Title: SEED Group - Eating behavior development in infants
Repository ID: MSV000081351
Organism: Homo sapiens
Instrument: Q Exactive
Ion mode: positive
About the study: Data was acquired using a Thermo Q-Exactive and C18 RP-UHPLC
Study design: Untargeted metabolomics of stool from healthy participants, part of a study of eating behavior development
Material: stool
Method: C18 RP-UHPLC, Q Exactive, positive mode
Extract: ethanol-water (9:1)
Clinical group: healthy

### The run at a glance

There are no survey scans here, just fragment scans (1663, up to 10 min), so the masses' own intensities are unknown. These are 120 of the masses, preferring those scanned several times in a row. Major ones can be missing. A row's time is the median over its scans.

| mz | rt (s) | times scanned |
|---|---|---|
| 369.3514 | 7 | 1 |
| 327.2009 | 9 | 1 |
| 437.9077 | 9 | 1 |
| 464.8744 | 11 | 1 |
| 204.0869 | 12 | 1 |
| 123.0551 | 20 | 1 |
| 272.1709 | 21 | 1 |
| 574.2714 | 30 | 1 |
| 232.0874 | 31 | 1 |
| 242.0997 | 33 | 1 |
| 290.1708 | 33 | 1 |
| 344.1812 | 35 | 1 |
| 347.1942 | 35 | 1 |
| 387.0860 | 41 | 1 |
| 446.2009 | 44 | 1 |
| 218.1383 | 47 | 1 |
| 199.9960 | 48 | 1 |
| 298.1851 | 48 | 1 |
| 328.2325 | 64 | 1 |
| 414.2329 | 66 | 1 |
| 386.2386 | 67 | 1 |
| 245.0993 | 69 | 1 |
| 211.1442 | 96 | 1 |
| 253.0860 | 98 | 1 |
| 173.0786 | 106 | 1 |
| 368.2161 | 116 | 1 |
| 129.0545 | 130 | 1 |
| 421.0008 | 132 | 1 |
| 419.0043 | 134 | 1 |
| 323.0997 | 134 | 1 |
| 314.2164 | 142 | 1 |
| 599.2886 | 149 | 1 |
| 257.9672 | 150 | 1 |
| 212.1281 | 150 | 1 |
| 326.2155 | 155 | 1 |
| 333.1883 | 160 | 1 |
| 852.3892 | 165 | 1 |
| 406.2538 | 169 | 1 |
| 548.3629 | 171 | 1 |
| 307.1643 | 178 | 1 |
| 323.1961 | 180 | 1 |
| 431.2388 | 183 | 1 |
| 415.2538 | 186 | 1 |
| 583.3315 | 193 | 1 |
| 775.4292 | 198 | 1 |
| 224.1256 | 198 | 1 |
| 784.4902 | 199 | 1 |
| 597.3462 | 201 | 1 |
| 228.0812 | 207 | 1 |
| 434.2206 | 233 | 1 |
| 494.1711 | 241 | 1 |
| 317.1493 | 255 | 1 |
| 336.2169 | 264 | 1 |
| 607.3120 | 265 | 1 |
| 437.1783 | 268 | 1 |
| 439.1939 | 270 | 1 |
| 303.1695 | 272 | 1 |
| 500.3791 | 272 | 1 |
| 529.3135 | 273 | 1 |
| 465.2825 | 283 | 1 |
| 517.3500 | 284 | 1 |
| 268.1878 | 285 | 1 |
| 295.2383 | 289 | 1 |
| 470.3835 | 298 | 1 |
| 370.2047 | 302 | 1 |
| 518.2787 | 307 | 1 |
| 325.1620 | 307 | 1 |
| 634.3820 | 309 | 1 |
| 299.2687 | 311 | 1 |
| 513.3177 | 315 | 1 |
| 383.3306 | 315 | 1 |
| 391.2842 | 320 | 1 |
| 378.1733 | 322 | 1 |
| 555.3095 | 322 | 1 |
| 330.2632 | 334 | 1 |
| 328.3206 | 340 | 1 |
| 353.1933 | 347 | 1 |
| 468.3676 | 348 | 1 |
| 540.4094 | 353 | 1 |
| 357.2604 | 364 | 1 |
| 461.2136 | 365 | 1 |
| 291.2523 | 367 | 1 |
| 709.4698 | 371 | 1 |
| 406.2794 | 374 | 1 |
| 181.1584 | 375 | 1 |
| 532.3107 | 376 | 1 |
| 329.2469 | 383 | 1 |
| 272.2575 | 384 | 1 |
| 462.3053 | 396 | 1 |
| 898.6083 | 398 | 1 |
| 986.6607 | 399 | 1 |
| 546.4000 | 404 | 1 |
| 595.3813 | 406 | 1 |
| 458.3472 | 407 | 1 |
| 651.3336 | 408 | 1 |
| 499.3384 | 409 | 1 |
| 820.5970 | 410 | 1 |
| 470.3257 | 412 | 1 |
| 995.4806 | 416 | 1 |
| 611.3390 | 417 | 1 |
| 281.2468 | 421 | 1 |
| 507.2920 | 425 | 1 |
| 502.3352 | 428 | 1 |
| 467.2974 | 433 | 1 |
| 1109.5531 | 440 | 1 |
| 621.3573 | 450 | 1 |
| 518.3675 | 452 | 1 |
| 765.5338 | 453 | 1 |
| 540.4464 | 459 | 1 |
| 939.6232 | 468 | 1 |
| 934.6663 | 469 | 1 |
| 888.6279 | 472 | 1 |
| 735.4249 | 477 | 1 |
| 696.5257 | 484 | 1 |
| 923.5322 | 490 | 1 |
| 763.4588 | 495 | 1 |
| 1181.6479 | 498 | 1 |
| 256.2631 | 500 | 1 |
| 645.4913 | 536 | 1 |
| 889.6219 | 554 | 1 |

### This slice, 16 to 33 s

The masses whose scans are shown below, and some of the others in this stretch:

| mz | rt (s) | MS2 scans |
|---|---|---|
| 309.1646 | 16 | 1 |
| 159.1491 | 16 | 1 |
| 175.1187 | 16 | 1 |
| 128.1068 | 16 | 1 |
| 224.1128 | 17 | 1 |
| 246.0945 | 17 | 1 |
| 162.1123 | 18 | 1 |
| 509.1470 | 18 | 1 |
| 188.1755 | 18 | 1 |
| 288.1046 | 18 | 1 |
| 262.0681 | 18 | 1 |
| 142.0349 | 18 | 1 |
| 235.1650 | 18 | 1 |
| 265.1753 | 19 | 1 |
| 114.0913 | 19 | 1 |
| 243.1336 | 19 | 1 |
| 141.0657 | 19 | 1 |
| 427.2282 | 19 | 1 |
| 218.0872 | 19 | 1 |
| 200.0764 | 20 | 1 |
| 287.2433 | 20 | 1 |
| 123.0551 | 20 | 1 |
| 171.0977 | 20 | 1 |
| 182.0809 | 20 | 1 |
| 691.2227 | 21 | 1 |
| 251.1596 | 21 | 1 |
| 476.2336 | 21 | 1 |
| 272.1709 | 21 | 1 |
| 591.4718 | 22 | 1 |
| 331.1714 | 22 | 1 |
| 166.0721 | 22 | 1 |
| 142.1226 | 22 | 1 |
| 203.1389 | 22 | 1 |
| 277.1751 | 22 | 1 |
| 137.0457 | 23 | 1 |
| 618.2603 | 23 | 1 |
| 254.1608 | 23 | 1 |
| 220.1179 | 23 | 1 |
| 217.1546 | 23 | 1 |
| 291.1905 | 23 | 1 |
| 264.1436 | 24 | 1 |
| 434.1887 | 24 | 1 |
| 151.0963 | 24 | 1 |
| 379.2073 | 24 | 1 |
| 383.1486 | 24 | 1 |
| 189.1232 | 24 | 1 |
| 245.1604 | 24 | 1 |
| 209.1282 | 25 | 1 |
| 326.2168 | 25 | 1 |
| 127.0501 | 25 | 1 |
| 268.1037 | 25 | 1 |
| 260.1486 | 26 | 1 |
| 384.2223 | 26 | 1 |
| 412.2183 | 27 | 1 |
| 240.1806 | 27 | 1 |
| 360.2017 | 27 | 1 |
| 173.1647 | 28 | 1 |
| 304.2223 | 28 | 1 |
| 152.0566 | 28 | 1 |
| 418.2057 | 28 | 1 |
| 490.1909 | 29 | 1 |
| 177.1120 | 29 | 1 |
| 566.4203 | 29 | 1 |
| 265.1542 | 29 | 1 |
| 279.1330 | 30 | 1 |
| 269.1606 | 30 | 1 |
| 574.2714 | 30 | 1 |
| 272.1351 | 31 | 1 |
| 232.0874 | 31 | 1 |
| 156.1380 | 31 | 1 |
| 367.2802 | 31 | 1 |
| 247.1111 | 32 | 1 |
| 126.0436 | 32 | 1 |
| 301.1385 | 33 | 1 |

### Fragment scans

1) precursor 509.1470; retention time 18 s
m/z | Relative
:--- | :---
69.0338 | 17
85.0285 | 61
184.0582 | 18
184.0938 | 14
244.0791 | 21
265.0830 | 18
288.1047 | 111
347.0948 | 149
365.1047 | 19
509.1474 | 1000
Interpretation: Ion C18H30NaO15+, likely [M+Na]+ of C18H30O15; structure open.
Assigned peaks: m/z 69.0338 C4H5O+ | m/z 85.0285 C4H5O2+ | m/z 347.0948 C12H20NaO10+ | m/z 365.1047 C12H22NaO11+ | m/z 509.1474 precursor
Ranked candidates for C18H30O15 [M+Na]+: 10% OC1C2COC3OC(COC4OC(COC(O2)C(O)C1O)C(O)C(O)C4O)C(O)C(O)C3O | 4% OCC1OC(OC2C(CO)OC(OC3C4COC(O4)C(O)C3O)C(O)C2O)C(O)C(O)C1O | 86% none of these

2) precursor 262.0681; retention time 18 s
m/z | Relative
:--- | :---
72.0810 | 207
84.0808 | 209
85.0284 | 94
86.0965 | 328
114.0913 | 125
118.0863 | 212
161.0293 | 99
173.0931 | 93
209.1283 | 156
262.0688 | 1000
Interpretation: Tentative composition C8H17KNO6+. This ion alone may not settle the call.
Assigned peaks: m/z 72.0810 C4H10N+ | m/z 84.0808 C5H10N+ | m/z 85.0284 C4H5O2+ | m/z 86.0965 C5H12N+ | m/z 114.0913 C6H12NO+ | m/z 118.0863 C5H12NO2+ | m/z 262.0688 precursor

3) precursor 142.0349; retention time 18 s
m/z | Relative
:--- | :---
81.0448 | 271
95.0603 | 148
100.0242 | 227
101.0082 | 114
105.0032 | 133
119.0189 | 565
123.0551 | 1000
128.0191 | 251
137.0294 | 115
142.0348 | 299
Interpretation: Reads as magnesium adduct ion (MgC4H8NO3+).

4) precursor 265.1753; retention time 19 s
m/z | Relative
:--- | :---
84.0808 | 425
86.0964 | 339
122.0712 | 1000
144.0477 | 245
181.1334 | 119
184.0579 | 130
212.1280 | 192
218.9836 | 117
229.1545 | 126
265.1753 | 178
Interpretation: Ion C11H25N2O5+, likely [M+H]+ of C11H24N2O5; structure open.

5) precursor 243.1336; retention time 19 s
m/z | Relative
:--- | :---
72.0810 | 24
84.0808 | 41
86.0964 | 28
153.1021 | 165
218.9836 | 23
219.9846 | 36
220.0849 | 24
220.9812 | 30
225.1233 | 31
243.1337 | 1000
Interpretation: Tentative composition C11H19N2O4+.
Assigned peaks: m/z 72.0810 C4H10N+ | m/z 84.0808 C5H10N+ | m/z 86.0964 C5H12N+ | m/z 153.1021 C8H13N2O+ loss of C3H6O3 | m/z 225.1233 C11H17N2O3+ loss of H2O | m/z 243.1337 precursor

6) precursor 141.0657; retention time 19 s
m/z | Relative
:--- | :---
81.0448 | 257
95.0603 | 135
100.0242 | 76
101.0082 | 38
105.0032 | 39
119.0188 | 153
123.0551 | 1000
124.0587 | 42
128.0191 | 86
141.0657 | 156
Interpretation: Ion C6H9N2O2+, likely [M+H]+ of C6H8N2O2; structure open. A better scan would help confirm this.
Assigned peaks: m/z 81.0448 C4H5N2+ loss of C2H4O2 | m/z 95.0603 C5H7N2+ loss of CH2O2 | m/z 123.0551 C6H7N2O+ loss of H2O | m/z 141.0657 precursor
Ranked candidates for C6H8N2O2 [M+H]+: 44% imidazole propionate, O=C(O)CCc1c[nH]cn1 | 5% 2-(1,2-dihydropyrazin-2-yl)acetic acid, O=C(O)CC1C=NC=CN1 | 51% none of these

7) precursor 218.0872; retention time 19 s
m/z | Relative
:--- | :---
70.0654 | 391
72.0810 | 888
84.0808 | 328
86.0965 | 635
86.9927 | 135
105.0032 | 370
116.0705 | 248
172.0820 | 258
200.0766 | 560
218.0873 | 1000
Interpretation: Mass differences fit H2O to 200.0766, CH2O2 to 172.0820. No confident formula. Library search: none.

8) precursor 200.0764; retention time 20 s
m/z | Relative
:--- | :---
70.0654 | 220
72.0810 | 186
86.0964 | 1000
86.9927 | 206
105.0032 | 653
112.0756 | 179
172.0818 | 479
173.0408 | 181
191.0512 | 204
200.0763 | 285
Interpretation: Mass differences fit CO to 172.0818. No confident formula. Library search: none.

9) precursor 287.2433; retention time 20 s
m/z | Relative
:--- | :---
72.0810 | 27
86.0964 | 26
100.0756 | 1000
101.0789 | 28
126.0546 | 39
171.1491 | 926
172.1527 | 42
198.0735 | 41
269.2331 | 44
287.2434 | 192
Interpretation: Likely N1,N12-Diacetylspermine, CC(=O)NCCCNCCCCNCCCNC(C)=O (C14H30N4O2, [M+H]+).
Assigned peaks: m/z 100.0756 C5H10NO+ (piece *CCCNC(C)=O) | m/z 171.1491 C9H19N2O+ (piece *CCCCNCCCNC(C)=O) | m/z 269.2331 C14H29N4O+ loss of H2O | m/z 287.2434 precursor
Ranked candidates for C14H30N4O2 [M+H]+: 73% N1,N12-Diacetylspermine, CC(=O)NCCCNCCCCNCCCNC(C)=O | 27% none of these

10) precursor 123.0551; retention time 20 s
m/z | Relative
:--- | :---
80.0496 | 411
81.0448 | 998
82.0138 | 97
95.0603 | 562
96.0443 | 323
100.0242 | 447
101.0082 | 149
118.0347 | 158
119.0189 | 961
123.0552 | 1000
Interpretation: Comes out with scan 6, and the two masses fit one molecule, C6H8N2O2, as [M+H]+ there and [M+H-H2O]+ here. The ion is then C6H7N2O+.
Assigned peaks: m/z 80.0496 C5H6N+ loss of HNCO | m/z 81.0448 C4H5N2+ loss of C2H2O | m/z 95.0603 C5H7N2+ loss of CO | m/z 96.0443 C5H6NO+ loss of HCN | m/z 123.0552 precursor
Ranked candidates: 36% 2-Acetylpyrazine, CC(=O)c1cnccn1 as [M+H]+ | 6% imidazole propionate, O=C(O)CCc1c[nH]cn1 as [M+H-H2O]+ | 58% none of these

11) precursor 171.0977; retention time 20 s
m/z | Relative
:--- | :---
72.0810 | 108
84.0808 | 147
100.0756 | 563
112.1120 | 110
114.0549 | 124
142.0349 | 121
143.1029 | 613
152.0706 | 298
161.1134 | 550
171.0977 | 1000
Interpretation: Mass differences fit CO to 143.1029. No confident formula. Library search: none.

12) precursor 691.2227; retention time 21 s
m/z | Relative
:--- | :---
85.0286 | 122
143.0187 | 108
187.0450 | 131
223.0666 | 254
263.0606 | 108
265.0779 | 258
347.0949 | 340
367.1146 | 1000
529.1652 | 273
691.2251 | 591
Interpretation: Small ions: 85.0286 C4H5O2+. No confident formula. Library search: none.

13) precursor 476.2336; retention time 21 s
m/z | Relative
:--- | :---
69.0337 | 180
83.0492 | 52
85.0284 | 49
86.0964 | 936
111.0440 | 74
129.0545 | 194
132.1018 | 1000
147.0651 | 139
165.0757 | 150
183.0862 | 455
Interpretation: Tentative composition C18H38NO13+. A better scan would help confirm this.
Assigned peaks: m/z 69.0337 C4H5O+ | m/z 83.0492 C5H7O+ | m/z 85.0284 C4H5O2+ | m/z 111.0440 C6H7O2+ | m/z 129.0545 C6H9O3+ | m/z 147.0651 C6H11O4+ | m/z 165.0757 C6H13O5+ | m/z 183.0862 C6H15O6+

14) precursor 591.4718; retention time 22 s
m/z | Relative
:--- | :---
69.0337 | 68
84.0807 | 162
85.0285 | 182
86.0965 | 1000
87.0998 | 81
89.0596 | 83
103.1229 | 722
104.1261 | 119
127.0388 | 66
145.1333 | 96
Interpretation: Tentative composition C35H63N2O5+.
Assigned peaks: m/z 69.0337 C4H5O+ | m/z 84.0807 C5H10N+ | m/z 85.0285 C4H5O2+ | m/z 86.0965 C5H12N+ | m/z 103.1229 C5H15N2+ | m/z 127.0388 C6H7O3+ | m/z 145.1333 C7H17N2O+

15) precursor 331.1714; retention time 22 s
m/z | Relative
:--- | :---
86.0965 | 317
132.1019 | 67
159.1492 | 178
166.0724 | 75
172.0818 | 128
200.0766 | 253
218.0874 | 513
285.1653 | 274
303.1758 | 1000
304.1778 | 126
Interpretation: Mass differences fit CO to 303.1758, CH2O2 to 285.1653. Small ions: 166.0724 C6H8N5O+, 132.1019 C6H14NO2+, 86.0965 C5H12N+. Often a marker: 86.0965 (leucine or isoleucine immonium); isomers are possible. No confident formula. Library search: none.

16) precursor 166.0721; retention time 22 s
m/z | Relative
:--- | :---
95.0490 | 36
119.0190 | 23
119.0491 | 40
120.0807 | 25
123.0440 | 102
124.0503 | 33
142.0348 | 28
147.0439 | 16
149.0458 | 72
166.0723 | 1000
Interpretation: Tentative composition C6H8N5O+.

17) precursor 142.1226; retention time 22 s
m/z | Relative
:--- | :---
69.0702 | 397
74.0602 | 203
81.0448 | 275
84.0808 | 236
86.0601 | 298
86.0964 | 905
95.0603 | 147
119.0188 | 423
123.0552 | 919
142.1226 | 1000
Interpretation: Ion formula C8H16NO+; adduct and structure open.
Assigned peaks: m/z 69.0702 C5H9+ loss of C3H7NO | m/z 74.0602 C3H8NO+ loss of C5H8 | m/z 84.0808 C5H10N+ loss of C3H6O | m/z 86.0601 C4H8NO+ loss of C4H8 | m/z 86.0964 C5H12N+ loss of C3H4O | m/z 142.1226 precursor

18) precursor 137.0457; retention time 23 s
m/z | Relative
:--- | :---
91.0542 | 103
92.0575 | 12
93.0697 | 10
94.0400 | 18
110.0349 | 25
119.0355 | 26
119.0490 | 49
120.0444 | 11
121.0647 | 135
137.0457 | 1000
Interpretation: Ion formula C5H5N4O+; adduct and structure open.

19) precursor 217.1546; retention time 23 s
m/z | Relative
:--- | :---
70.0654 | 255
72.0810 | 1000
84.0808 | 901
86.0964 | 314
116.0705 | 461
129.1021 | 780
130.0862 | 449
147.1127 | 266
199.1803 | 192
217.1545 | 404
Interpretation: Tentatively Lys-C4:0, CCCC(=O)NC(CCCCN)C(=O)O (C10H20N2O3, [M+H]+). Likely class: Carboxylic acids and derivatives.
Assigned peaks: m/z 70.0654 C4H8N+ | m/z 72.0810 C4H10N+ | m/z 84.0808 C5H10N+ | m/z 86.0964 C5H12N+ | m/z 116.0705 C5H10NO2+ | m/z 129.1021 C6H13N2O+ loss of C4H8O2 | m/z 130.0862 C6H12NO2+ loss of C4H9NO | m/z 147.1127 C6H15N2O2+ loss of C4H6O | m/z 217.1545 precursor
Ranked candidates for C10H20N2O3 [M+H]+: 55% Lys-C4:0, CCCC(=O)NC(CCCCN)C(=O)O | 4% C4:0 N-Acyl Lysine, CCCC(=O)NCCCCC(N)C(=O)O | 41% none of these

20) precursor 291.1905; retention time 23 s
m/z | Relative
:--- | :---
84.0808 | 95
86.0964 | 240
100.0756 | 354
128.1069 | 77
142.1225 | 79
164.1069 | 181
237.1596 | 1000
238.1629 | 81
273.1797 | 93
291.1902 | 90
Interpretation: Ion C13H27N2O5+, likely [M+H]+ of C13H26N2O5; structure open. A better scan would help confirm this.
Assigned peaks: m/z 84.0808 C5H10N+ | m/z 86.0964 C5H12N+ | m/z 100.0756 C5H10NO+ | m/z 128.1069 C7H14NO+ | m/z 142.1225 C8H16NO+ | m/z 164.1069 C10H14NO+ | m/z 237.1596 C13H21N2O2+ loss of 3 H2O | m/z 273.1797 C13H25N2O4+ loss of H2O | m/z 291.1902 precursor

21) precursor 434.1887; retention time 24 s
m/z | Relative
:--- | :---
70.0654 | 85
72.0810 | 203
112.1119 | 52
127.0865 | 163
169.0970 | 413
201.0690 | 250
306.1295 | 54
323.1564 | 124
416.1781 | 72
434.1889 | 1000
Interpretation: Ion C17H32N5O4S2+, likely [M+H]+ of C17H31N5O4S2; structure open.
Assigned peaks: m/z 70.0654 C4H8N+ | m/z 72.0810 C4H10N+ | m/z 112.1119 C7H14N+ | m/z 127.0865 C6H11N2O+ | m/z 169.0970 C8H13N2O2+ | m/z 306.1295 C12H24N3O2S2+ | m/z 323.1564 C12H27N4O2S2+ | m/z 416.1781 C17H30N5O3S2+ loss of H2O | m/z 434.1889 precursor

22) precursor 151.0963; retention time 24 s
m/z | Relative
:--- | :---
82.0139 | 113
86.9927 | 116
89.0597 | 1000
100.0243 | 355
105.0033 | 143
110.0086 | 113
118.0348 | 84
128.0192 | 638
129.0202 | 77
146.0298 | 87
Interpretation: Likely Triethylene glycol, OCCOCCOCCO (C6H14O4, [M+H]+). Much of the strong signal is not assigned to this ion.

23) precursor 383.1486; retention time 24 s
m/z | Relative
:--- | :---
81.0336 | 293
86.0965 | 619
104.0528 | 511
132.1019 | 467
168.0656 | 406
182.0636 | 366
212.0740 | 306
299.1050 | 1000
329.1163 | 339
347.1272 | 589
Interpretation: Ion C14H27N2O8S+, likely [M+H]+ of C14H26N2O8S; structure open.
Assigned peaks: m/z 81.0336 C5H5O+ | m/z 86.0965 C5H12N+ | m/z 104.0528 C4H10NS+ | m/z 132.1019 C6H14NO2+ | m/z 168.0656 C8H10NO3+ | m/z 182.0636 C9H12NOS+ | m/z 299.1050 C13H19N2O4S+ | m/z 329.1163 C14H21N2O5S+ loss of 3 H2O | m/z 347.1272 C14H23N2O6S+ loss of 2 H2O
Ranked candidates for C14H26N2O8S [M+H]+: 15% CSCCC(NCC(=O)C(O)C(O)C(O)CO)C(=O)NC(C)C(=O)O (in silico) | 85% none of these

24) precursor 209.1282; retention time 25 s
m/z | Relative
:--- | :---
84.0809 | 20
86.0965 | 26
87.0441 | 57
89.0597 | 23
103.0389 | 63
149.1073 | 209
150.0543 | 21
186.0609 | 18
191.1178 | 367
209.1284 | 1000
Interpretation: Ion formula C11H17N2O2+; adduct and structure open.
Assigned peaks: m/z 84.0809 C5H10N+ | m/z 86.0965 C5H12N+ | m/z 87.0441 C4H7O2+ | m/z 149.1073 C9H13N2+ loss of C2H4O2 | m/z 150.0543 C8H8NO2+ loss of C3H9N | m/z 191.1178 C11H15N2O+ loss of H2O | m/z 209.1284 precursor

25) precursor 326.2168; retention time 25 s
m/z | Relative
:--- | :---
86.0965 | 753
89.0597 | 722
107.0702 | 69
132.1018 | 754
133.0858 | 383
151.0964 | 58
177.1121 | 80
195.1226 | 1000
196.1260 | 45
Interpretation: Tentative composition C14H32NO7+. This ion alone may not settle the call.
Assigned peaks: m/z 86.0965 C5H12N+ | m/z 89.0597 C4H9O2+ | m/z 107.0702 C4H11O3+ | m/z 132.1018 C6H14NO2+ | m/z 151.0964 C6H15O4+ | m/z 177.1121 C8H17O4+ | m/z 195.1226 C8H19O5+

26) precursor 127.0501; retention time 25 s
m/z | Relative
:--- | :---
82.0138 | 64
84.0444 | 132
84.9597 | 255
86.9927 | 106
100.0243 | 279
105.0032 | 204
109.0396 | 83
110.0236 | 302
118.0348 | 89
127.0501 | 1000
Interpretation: Likely Thymine, Cc1cnc(O)nc1O (C5H6N2O2, [M+H]+).

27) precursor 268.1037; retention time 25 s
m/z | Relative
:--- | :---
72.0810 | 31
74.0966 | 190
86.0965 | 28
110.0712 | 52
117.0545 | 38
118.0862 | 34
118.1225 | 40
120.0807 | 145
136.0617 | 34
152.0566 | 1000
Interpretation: Tentatively 2'-Deoxyguanosine, N=c1nc(O)c2ncn(C3CC(O)C(CO)O3)c2[nH]1 (C10H13N5O4, [M+H]+).
Assigned peaks: m/z 110.0712 C5H8N3+ | m/z 120.0807 C8H10N+ | m/z 152.0566 C5H6N5O+
Ranked candidates for C10H13N5O4 [M+H]+: 56% 2'-Deoxyguanosine, N=c1nc(O)c2ncn(C3CC(O)C(CO)O3)c2[nH]1 | 4% Nc1nc(=O)c2ncn(C3OC(CO)CC3O)c2[nH]1 | 40% none of these

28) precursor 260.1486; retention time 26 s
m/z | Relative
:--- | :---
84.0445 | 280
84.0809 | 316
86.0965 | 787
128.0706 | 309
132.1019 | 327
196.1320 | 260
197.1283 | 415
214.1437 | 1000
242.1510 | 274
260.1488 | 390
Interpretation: Tentative composition C12H22NO5+.
Assigned peaks: m/z 84.0445 C4H6NO+ | m/z 84.0809 C5H10N+ | m/z 86.0965 C5H12N+ | m/z 128.0706 C6H10NO2+ | m/z 132.1019 C6H14NO2+ | m/z 214.1437 C11H20NO3+ loss of CH2O2 | m/z 260.1488 precursor

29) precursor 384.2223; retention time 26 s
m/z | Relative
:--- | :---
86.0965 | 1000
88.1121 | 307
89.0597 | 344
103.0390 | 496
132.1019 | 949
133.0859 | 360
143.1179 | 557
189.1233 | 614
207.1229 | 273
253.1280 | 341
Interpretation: Small ions: 143.1179 C7H15N2O+, 132.1019 C6H14NO2+, 103.0390 C4H7O3+, 89.0597 C4H9O2+, 88.1121 C5H14N+, 86.0965 C5H12N+. Often a marker: 89.0597 (polyethylene glycol unit), 86.0965 (leucine or isoleucine immonium); isomers are possible. No confident formula. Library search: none.

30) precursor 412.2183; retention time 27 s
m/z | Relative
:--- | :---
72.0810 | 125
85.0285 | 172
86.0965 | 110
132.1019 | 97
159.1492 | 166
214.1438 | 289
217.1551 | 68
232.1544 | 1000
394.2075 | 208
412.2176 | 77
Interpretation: Ion C17H34NO10+, likely [M+H]+ of C17H33NO10; structure open.
Assigned peaks: m/z 72.0810 C4H10N+ | m/z 85.0285 C4H5O2+ | m/z 86.0965 C5H12N+ | m/z 132.1019 C6H14NO2+ | m/z 214.1438 C11H20NO3+ | m/z 232.1544 C11H22NO4+ | m/z 394.2075 C17H32NO9+ loss of H2O | m/z 412.2176 precursor

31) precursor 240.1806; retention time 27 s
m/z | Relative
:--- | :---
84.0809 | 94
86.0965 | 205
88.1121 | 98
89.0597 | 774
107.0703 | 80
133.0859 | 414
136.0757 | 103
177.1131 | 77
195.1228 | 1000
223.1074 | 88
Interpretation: Tentative composition C10H26NO5+.
Assigned peaks: m/z 89.0597 C4H9O2+ | m/z 107.0703 C4H11O3+ | m/z 195.1228 C8H19O5+ loss of C2H7N

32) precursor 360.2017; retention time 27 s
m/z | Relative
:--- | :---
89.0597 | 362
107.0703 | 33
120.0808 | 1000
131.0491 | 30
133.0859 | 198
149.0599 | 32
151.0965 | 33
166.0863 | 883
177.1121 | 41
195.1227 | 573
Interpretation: Formula candidates: C17H30NO7+ 0.90. Assuming C17H30NO7+: assigned product ions: 195.1227 C8H19O5+, 177.1121 C8H17O4+, 166.0863 C9H12NO2+, 89.0597 C4H9O2+. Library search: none.

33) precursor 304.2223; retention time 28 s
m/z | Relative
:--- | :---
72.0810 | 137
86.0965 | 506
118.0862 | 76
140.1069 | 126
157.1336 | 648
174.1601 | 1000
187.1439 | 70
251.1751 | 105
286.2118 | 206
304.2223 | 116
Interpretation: Tentatively CC(C)(CO)C(O)C(=O)NCCC(=O)NCCCCCN (C14H29N3O4, [M+H]+).
Assigned peaks: m/z 72.0810 C4H10N+ | m/z 86.0965 C5H12N+ | m/z 118.0862 C5H12NO2+ | m/z 140.1069 C8H14NO+ | m/z 157.1336 C8H17N2O+ | m/z 174.1601 C8H20N3O+ | m/z 187.1439 C9H19N2O2+ | m/z 251.1751 C14H23N2O2+ loss of 2 H2O + NH3 | m/z 286.2118 C14H28N3O3+ loss of H2O | m/z 304.2223 precursor
Ranked candidates for C14H29N3O4 [M+H]+: 64% CC(C)(CO)C(O)C(=O)NCCC(=O)NCCCCCN | 36% none of these

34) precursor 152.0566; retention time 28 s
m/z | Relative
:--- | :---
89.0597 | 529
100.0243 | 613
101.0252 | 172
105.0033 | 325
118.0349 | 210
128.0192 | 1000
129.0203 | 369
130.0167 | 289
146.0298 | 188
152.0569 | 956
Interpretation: Ion formula C5H6N5O+; adduct and structure open. Possibly formed in the source. Much of the strong signal is not assigned to this ion.

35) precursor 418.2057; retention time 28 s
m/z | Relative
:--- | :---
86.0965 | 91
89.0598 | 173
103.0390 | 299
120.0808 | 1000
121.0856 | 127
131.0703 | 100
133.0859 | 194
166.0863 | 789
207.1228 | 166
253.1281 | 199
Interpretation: Formula candidates: C19H32NO9+ 0.52. Assuming C19H32NO9+: peaks explained: 253.1281 C10H21O7+, 207.1228 C9H19O5+, 166.0863 C9H12NO2+, 131.0703 C6H11O3+, 103.0390 C4H7O3+, 89.0598 C4H9O2+. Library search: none.

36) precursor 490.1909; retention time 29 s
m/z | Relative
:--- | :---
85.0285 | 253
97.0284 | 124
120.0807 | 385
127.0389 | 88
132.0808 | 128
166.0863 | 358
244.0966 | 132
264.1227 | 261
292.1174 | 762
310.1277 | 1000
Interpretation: Ion formula C21H32NO12+; adduct and structure open.
Assigned peaks: m/z 85.0285 C4H5O2+ | m/z 97.0284 C5H5O2+ | m/z 120.0807 C8H10N+ | m/z 127.0389 C6H7O3+ | m/z 132.0808 C9H10N+ | m/z 166.0863 C9H12NO2+ | m/z 244.0966 C14H14NO3+ | m/z 264.1227 C14H18NO4+ | m/z 292.1174 C15H18NO5+ | m/z 310.1277 C15H20NO6+

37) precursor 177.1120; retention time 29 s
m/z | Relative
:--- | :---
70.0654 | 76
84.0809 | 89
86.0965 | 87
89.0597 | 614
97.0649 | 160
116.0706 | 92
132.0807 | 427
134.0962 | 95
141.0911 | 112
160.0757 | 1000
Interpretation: Tentative composition C8H17O4+. Much of the strong signal is not assigned to this ion.

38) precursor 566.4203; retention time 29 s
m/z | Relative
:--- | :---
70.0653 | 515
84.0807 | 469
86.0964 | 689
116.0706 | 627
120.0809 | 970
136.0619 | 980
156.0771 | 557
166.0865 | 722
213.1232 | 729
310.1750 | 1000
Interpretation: Small ions: 136.0619 C5H6N5+, 120.0809 C8H10N+, 116.0706 C5H10NO2+, 86.0964 C5H12N+, 84.0807 C5H10N+, 70.0653 C4H8N+. Often a marker: 136.0619 (protonated adenine), 120.0809 (phenylalanine immonium), 86.0964 (leucine or isoleucine immonium); isomers are possible. No confident formula. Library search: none.

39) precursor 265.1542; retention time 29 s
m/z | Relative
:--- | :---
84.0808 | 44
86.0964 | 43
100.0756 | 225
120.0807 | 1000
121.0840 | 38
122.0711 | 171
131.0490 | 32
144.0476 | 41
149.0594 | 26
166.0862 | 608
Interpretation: Tentatively 2-(5-aminopentanoylamino)-3-phenylpropanoic acid, NCCCCC(=O)NC(Cc1ccccc1)C(=O)O or a related isomer (C14H20N2O3, [M+H]+). Likely class: Carboxylic acids and derivatives.
Assigned peaks: m/z 84.0808 C5H10N+ | m/z 86.0964 C5H12N+ | m/z 100.0756 C5H10NO+ | m/z 120.0807 C8H10N+ | m/z 166.0862 C9H12NO2+ loss of C5H9NO
Ranked candidates for C14H20N2O3 [M+H]+: 24% 2-(5-aminopentanoylamino)-3-phenylpropanoic acid, NCCCCC(=O)NC(Cc1ccccc1)C(=O)O | 11% 2-(4-aminopentanoylamino)-3-phenylpropanoic acid, CC(N)CCC(=O)NC(Cc1ccccc1)C(=O)O | 4% 2-[(4-amino-2-methylbutanoyl)amino]-3-phenylpropanoic acid, CC(CCN)C(=O)NC(Cc1ccccc1)C(=O)O | 61% none of these

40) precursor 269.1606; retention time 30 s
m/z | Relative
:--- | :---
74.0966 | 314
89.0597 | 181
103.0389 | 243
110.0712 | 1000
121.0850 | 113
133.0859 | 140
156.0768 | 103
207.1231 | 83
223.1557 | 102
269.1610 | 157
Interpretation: Tentatively Histidinyl-Isoleucine, CCC(C)C(NC(=O)C(N)Cc1c[nH]cn1)C(=O)O or a related isomer (C12H20N4O3, [M+H]+).
Assigned peaks: m/z 74.0966 C4H12N+ | m/z 103.0389 C4H7O3+ | m/z 110.0712 C5H8N3+ | m/z 121.0850 C5H13O3+ | m/z 156.0768 C6H10N3O2+ | m/z 207.1231 C10H15N4O+ loss of C2H6O2 | m/z 223.1557 C11H19N4O+ loss of CH2O2 | m/z 269.1610 precursor
Ranked candidates for C12H20N4O3 [M+H]+: 20% Histidinyl-Isoleucine, CCC(C)C(NC(=O)C(N)Cc1c[nH]cn1)C(=O)O | 9% Histidinyl-Leucine, CC(C)CC(NC(=O)C(N)Cc1c[nH]cn1)C(=O)O | 71% none of these

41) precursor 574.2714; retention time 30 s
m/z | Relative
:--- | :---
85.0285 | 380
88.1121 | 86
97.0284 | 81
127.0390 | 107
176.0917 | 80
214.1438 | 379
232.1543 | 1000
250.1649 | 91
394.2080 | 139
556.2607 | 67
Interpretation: Tentative composition C23H44NO15+.
Assigned peaks: m/z 85.0285 C4H5O2+ | m/z 88.1121 C5H14N+ | m/z 97.0284 C5H5O2+ | m/z 127.0390 C6H7O3+ | m/z 176.0917 C7H14NO4+ | m/z 214.1438 C11H20NO3+ | m/z 232.1543 C11H22NO4+ | m/z 250.1649 C11H24NO5+ | m/z 394.2080 C17H32NO9+ | m/z 556.2607 C23H42NO14+ loss of H2O

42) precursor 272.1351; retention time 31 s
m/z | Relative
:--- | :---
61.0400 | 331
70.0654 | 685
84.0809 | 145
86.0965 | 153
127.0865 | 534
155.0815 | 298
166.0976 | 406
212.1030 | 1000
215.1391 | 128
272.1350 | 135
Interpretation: Ion C10H18N5O4+, likely [M+H]+ of C10H17N5O4; structure open.
Assigned peaks: m/z 70.0654 C4H8N+ | m/z 84.0809 C5H10N+ | m/z 86.0965 C5H12N+ | m/z 127.0865 C6H11N2O+ | m/z 155.0815 C7H11N2O2+ | m/z 166.0976 C8H12N3O+ | m/z 212.1030 C9H14N3O3+ loss of CH4N2O | m/z 272.1350 precursor

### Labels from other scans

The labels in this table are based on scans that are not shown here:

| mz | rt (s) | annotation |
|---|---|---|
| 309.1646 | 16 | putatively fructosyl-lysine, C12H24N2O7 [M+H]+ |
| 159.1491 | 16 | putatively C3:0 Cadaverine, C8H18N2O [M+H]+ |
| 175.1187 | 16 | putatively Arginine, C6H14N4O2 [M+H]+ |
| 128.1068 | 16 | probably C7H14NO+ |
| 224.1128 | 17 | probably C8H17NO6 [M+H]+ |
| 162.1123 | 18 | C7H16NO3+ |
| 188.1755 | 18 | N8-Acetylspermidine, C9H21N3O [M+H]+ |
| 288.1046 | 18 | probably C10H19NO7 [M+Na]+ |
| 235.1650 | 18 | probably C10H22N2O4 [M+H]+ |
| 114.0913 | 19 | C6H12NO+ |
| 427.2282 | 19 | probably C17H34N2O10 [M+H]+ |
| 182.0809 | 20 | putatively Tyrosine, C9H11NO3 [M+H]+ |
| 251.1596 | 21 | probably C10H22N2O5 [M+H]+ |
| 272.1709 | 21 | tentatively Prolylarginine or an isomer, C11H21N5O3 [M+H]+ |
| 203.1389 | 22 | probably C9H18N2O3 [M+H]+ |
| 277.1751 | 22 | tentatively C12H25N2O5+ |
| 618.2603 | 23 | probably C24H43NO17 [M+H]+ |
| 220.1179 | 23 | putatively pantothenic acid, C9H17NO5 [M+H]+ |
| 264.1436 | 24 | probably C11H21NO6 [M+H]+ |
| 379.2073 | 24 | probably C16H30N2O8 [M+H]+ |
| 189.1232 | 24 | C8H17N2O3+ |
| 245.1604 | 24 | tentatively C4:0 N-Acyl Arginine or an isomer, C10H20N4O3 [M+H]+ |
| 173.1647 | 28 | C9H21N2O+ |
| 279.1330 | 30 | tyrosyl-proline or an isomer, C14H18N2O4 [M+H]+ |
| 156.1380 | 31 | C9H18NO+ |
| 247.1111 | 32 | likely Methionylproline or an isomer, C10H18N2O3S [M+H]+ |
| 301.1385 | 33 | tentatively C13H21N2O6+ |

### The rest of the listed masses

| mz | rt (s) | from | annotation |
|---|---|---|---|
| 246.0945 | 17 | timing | probably [M+Na]+ of the molecule that gives 224.1128 (C8H17NO6) |
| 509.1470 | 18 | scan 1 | probably C18H30O15 [M+Na]+ |
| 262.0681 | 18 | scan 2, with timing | probably [M+K]+ of the molecule that gives 224.1128 (C8H17NO6) |
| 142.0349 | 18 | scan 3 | probably a magnesium adduct ion |
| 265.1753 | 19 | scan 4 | probably C11H24N2O5 [M+H]+ |
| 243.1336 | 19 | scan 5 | tentatively C11H19N2O4+ |
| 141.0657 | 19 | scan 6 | probably C6H8N2O2 [M+H]+ |
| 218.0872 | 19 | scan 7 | unknown |
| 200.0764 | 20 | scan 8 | unknown |
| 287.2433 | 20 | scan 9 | likely N1,N12-Diacetylspermine, C14H30N4O2 [M+H]+ |
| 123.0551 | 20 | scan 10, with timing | probably [M+H-H2O]+ of the molecule that gives 141.0657 (C6H8N2O2) |
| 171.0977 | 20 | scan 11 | unknown |
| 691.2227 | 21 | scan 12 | unknown |
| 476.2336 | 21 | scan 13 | tentatively C18H38NO13+ |
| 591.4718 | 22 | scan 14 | tentatively C35H63N2O5+ |
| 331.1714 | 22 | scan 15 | unknown |
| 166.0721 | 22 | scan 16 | tentatively C6H8N5O+ |
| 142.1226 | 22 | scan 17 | C8H16NO+ |
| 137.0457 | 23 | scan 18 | probably C5H5N4O+ |
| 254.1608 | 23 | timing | probably [M+H-H2O]+ of the molecule that gives 272.1709 (tentatively Prolylarginine or an isomer) |
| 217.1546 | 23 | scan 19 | tentatively Lys-C4:0, C10H20N2O3 [M+H]+ |
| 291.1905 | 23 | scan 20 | probably C13H26N2O5 [M+H]+ |
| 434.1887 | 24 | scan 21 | probably C17H31N5O4S2 [M+H]+ |
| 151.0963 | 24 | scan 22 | likely Triethylene glycol, C6H14O4 [M+H]+ (the spectrum may be mixed), usually a lab contaminant |
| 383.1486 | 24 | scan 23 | probably C14H26N2O8S [M+H]+ |
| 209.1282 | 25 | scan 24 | C11H17N2O2+ |
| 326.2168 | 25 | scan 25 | tentatively C14H32NO7+ |
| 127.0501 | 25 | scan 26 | likely Thymine, C5H6N2O2 [M+H]+ |
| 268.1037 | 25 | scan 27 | tentatively 2'-Deoxyguanosine, C10H13N5O4 [M+H]+ |
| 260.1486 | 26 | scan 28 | tentatively C12H22NO5+ |
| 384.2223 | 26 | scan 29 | unknown |
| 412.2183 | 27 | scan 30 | probably C17H33NO10 [M+H]+ |
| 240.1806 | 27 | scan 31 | tentatively C10H26NO5+ |
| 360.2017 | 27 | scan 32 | unknown |
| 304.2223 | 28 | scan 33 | tentatively CC(C)(CO)C(O)C(=O)NCCC(=O)NCCCCCN, C14H29N3O4 [M+H]+ |
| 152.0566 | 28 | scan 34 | probably C5H6N5O+ (the spectrum may be mixed) |
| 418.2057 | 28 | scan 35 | unknown |
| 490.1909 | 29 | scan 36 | C21H32NO12+ |
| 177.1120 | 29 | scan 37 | tentatively C8H17O4+ (the spectrum may be mixed) |
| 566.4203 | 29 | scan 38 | unknown |
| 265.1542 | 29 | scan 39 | tentatively 2-(5-aminopentanoylamino)-3-phenylpropanoic acid or an isomer, C14H20N2O3 [M+H]+ |
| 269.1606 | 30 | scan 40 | tentatively Histidinyl-Isoleucine or an isomer, C12H20N4O3 [M+H]+ |
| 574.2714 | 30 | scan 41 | tentatively C23H44NO15+ |
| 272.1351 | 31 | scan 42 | probably C10H17N5O4 [M+H]+ |
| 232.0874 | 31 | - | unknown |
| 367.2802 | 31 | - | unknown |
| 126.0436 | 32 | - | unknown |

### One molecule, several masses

- At 17 s, 3 masses probably come from one molecule, C8H17NO6: 224.1128 [M+H]+, 246.0945 [M+Na]+ and 262.0681 [M+K]+.
- At 19 s, 2 masses probably come from one molecule, C6H8N2O2: 141.0657 [M+H]+ and 123.0551 [M+H-H2O]+.
- At 21 s, 2 masses probably come from one molecule, tentatively Prolylarginine or an isomer (C11H21N5O3): 272.1709 [M+H]+ and 254.1608 [M+H-H2O]+.